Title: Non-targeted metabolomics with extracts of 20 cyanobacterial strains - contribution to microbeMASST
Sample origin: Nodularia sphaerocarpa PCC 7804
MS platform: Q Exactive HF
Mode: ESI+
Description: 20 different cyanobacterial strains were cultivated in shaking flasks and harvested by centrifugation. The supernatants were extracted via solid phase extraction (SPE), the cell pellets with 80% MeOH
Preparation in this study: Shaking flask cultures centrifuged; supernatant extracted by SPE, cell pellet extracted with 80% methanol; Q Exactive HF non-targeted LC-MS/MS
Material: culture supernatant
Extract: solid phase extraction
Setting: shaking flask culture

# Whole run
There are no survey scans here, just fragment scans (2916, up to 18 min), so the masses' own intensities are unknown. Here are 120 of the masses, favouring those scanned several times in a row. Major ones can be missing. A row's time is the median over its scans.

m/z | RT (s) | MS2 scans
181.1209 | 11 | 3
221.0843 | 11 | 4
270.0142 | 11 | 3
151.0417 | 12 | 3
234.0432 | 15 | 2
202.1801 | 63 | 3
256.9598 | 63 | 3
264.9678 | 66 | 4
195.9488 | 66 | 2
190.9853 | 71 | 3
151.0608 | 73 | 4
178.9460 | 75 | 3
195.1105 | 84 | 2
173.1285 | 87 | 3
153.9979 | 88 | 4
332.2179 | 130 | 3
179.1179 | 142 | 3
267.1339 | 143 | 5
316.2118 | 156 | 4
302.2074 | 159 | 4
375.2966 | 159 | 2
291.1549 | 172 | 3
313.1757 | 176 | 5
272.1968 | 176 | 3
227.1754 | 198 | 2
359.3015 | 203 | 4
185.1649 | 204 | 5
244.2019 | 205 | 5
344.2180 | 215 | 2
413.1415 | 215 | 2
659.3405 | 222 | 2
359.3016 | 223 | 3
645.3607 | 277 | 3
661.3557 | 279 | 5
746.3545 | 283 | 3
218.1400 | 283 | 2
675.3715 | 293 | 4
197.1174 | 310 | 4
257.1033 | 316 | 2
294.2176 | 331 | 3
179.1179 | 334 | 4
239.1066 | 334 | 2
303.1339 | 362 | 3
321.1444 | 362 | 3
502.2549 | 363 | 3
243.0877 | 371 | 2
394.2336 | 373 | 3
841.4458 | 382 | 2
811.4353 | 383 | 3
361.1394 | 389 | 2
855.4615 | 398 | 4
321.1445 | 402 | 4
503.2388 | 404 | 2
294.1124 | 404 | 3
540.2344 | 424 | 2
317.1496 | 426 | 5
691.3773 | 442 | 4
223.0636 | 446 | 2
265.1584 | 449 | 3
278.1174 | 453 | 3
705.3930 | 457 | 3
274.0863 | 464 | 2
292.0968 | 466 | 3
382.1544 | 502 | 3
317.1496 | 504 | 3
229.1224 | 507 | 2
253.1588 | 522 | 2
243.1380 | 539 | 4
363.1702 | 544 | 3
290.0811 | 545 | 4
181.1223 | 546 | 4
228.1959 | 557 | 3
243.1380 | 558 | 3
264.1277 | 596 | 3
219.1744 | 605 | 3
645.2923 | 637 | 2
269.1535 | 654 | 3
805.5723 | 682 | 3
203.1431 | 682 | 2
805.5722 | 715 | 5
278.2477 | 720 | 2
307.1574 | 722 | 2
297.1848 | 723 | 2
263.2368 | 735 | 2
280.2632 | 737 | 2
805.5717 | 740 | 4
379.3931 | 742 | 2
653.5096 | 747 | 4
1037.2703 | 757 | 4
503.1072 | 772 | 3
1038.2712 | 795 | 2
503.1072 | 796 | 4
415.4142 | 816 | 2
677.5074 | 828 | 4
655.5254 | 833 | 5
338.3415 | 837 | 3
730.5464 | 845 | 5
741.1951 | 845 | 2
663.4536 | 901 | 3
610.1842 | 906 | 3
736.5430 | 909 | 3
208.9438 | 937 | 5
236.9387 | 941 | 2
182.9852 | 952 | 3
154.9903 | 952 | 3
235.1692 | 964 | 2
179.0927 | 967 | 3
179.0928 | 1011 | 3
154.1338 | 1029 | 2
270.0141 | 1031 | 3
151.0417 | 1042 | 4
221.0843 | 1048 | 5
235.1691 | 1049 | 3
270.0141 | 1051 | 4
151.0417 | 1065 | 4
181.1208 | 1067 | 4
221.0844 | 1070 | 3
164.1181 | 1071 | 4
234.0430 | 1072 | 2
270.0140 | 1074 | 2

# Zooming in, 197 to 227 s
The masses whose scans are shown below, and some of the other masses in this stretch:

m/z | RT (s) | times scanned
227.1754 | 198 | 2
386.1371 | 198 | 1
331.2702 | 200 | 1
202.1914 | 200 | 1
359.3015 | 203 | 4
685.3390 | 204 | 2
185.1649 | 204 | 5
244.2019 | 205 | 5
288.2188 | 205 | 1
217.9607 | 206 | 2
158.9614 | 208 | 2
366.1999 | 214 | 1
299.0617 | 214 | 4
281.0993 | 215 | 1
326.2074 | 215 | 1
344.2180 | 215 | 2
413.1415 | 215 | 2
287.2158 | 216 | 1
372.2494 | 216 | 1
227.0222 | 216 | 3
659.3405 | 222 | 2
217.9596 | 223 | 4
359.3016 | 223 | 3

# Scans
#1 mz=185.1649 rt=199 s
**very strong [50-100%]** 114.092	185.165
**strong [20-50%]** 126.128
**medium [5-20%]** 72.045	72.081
Ion formula C10H21N2O+; adduct and structure open.

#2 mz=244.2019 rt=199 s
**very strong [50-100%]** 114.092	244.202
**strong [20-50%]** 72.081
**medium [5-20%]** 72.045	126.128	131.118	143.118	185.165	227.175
Ion formula C12H26N3O2+; adduct and structure open.

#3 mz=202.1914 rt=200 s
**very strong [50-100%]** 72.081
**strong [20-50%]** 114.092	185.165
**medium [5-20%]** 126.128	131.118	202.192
Tentatively N-[4-(4-aminobutylamino)butyl]acetamide, CC(=O)NCCCCNCCCCN or a related isomer (C10H23N3O, [M+H]+). Class: Carboximidic acids and derivatives.
Structure candidates for C10H23N3O [M+H]+, most likely first:
N-[4-(4-aminobutylamino)butyl]acetamide, CC(=O)NCCCCNCCCCN: 0.43
other: 0.57

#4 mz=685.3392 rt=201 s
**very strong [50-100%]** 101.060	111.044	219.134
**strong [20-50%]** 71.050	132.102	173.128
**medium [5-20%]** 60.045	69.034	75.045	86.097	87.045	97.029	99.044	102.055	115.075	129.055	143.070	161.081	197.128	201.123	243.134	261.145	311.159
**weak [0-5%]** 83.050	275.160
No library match. No confident formula. Low-mass fragments fit 132.102 C6H14NO2+, 129.055 C6H9O3+, 111.044 C6H7O2+, 101.060 C5H9O2+, 71.050 C4H7O+.

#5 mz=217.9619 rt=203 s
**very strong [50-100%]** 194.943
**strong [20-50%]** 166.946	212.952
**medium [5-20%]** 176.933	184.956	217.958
Reads as inorganic or metal-containing ion.

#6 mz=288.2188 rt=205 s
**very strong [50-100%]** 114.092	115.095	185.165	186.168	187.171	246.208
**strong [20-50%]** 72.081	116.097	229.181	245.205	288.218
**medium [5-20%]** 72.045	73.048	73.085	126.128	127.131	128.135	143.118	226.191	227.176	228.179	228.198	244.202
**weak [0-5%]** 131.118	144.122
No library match. No confident formula. Neutral losses: C2H2O to 246.208. Low-mass fragments fit 126.128 C8H16N+, 114.092 C6H12NO+, 72.081 C4H10N+.

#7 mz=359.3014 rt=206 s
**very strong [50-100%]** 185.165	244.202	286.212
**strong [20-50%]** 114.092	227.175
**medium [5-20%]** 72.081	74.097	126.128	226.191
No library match. Tentative formulas, best first: C18H39N4O3+, score 0.71. The first would be C18H38N4O3 as [M+H]+. Low-mass fragments fit 126.128 C8H16N+, 114.092 C6H12NO+, 74.097 C4H12N+, 72.081 C4H10N+.

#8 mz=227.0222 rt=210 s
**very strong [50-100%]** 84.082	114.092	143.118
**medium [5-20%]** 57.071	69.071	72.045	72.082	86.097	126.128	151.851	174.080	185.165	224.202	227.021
Reads as inorganic or metal-containing ion. A better scan would help confirm this.

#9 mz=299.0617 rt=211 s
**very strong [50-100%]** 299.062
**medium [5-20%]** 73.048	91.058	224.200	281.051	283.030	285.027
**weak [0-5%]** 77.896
Reads as metal adduct ion.

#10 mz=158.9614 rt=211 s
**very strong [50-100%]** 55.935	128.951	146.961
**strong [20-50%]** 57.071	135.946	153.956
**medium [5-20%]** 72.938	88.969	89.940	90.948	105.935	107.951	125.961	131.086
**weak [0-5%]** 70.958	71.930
Reads as salt cluster ion.

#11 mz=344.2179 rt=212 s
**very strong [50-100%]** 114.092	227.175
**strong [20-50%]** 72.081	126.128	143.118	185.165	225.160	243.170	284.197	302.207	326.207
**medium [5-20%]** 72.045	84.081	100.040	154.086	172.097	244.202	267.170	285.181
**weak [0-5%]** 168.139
Ion C16H30N3O5+, likely [M+H]+ of C16H29N3O5; structure open. Class: Carboxylic acids and derivatives.
Structure candidates for C16H29N3O5 [M+H]+, most likely first:
CC(=O)NCCCCN(CCCCNC(=O)CCC(=O)O)C(C)=O (in silico): 0.14
other: 0.86

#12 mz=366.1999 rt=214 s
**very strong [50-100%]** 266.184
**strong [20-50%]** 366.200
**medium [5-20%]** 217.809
Elutes with scan 11, and together they fit one molecule, C16H29N3O5, as [M+H]+ there and [M+Na]+ here. That would make the ion C16H29N3NaO5+.

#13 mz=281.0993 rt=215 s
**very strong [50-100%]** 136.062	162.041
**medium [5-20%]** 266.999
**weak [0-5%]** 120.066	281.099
[M+H]+ of C10H12N6O4; best candidate, uncertain: 3-hydroxy-2-(7H-purin-6-ylcarbamoylamino)butanoic acid, CC(O)C(NC(=O)Nc1ncnc2nc[nH]c12)C(=O)O.
Structure candidates for C10H12N6O4 [M+H]+, most likely first:
3-hydroxy-2-(7H-purin-6-ylcarbamoylamino)butanoic acid, CC(O)C(NC(=O)Nc1ncnc2nc[nH]c12)C(=O)O: 0.66
other: 0.34

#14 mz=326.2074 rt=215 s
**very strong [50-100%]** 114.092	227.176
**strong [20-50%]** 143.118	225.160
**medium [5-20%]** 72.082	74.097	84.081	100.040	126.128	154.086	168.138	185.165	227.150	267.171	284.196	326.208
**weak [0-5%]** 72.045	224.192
Appears at about the same time as scan 11, and the two masses fit one molecule, C16H29N3O5, as [M+H]+ there and [M+H-H2O]+ here. The ion is then C16H28N3O4+.

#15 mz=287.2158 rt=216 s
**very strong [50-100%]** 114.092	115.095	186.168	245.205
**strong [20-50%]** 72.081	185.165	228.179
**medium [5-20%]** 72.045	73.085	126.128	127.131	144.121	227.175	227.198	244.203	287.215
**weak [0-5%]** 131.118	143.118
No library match. No confident formula. Neutral losses: C2H2O to 245.205. Low-mass fragments fit 126.128 C8H16N+, 114.092 C6H12NO+, 72.081 C4H10N+, 72.045 C3H6NO+.

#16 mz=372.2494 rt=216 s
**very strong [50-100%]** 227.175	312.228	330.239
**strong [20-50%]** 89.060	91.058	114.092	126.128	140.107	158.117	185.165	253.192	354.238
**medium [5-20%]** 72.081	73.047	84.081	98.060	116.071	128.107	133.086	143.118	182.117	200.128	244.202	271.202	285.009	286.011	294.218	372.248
Ion C18H34N3O5+, likely [M+H]+ of C18H33N3O5; structure open.

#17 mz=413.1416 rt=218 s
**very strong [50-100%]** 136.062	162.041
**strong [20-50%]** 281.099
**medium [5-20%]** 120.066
Likely N6-Threonylcarbamoyladenosine, CC(O)C(NC(=O)Nc1ncnc2c1ncn2C1OC(CO)C(O)C1O)C(=O)O (C15H20N6O8, [M+H]+). Class: Purine nucleosides.
Structure candidates for C15H20N6O8 [M+H]+, most likely first:
N6-Threonylcarbamoyladenosine, CC(O)C(NC(=O)Nc1ncnc2c1ncn2C1OC(CO)C(O)C1O)C(=O)O: 0.76
other: 0.24

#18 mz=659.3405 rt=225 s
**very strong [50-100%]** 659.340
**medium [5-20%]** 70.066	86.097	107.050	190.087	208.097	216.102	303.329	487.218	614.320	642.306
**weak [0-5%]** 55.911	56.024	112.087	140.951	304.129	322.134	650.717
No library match. No confident formula. Neutral losses: CH3NO to 614.320. Low-mass fragments fit 112.087 C5H10N3+, 107.050 C7H7O+, 86.097 C5H12N+.

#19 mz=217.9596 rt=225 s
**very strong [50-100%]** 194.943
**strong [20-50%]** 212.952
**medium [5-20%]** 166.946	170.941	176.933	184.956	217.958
Reads as inorganic or metal-containing ion.

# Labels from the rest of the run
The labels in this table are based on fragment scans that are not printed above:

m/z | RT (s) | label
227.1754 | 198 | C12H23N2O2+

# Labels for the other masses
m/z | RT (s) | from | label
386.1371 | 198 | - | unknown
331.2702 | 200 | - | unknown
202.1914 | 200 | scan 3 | tentatively N-[4-(4-aminobutylamino)butyl]acetamide or an isomer, C10H23N3O [M+H]+
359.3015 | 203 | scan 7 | unknown
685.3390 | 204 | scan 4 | unknown
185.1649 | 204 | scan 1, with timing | probably [M+H-NH3]+ of the molecule that gives 202.1914 (tentatively N-[4-(4-aminobutylamino)butyl]acetamide or an isomer)
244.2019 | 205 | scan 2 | C12H26N3O2+
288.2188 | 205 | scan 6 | unknown
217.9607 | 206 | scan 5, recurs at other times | probably an inorganic or metal-containing ion (perhaps background, or a peak's tail)
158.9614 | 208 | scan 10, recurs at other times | probably a salt cluster ion (perhaps background, or a peak's tail)
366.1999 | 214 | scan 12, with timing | probably [M+Na]+ of the molecule that gives 344.2180 (C16H29N3O5)
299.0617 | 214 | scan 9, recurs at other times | probably a metal adduct ion (perhaps background, or a peak's tail)
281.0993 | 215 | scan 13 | tentatively 3-hydroxy-2-(7H-purin-6-ylcarbamoylamino)butanoic acid, C10H12N6O4 [M+H]+
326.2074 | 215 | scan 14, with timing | probably [M+H-H2O]+ of the molecule that gives 344.2180 (C16H29N3O5)
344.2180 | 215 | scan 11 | probably C16H29N3O5 [M+H]+
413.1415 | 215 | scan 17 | likely N6-Threonylcarbamoyladenosine, C15H20N6O8 [M+H]+
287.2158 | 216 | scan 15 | unknown
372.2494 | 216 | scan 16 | probably C18H33N3O5 [M+H]+
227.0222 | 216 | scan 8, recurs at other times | probably an inorganic or metal-containing ion (perhaps background, or a peak's tail)
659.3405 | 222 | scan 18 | unknown
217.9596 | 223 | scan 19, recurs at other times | probably an inorganic or metal-containing ion (perhaps background, or a peak's tail)
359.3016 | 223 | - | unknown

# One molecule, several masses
- At 200 s, 2 masses probably come from one molecule, tentatively N-[4-(4-aminobutylamino)butyl]acetamide or an isomer (C10H23N3O): 202.1914 [M+H]+ and 185.1649 [M+H-NH3]+.
- At 215 s, 3 masses probably come from one molecule, C16H29N3O5: 344.2180 [M+H]+, 366.1999 [M+Na]+ and 326.2074 [M+H-H2O]+.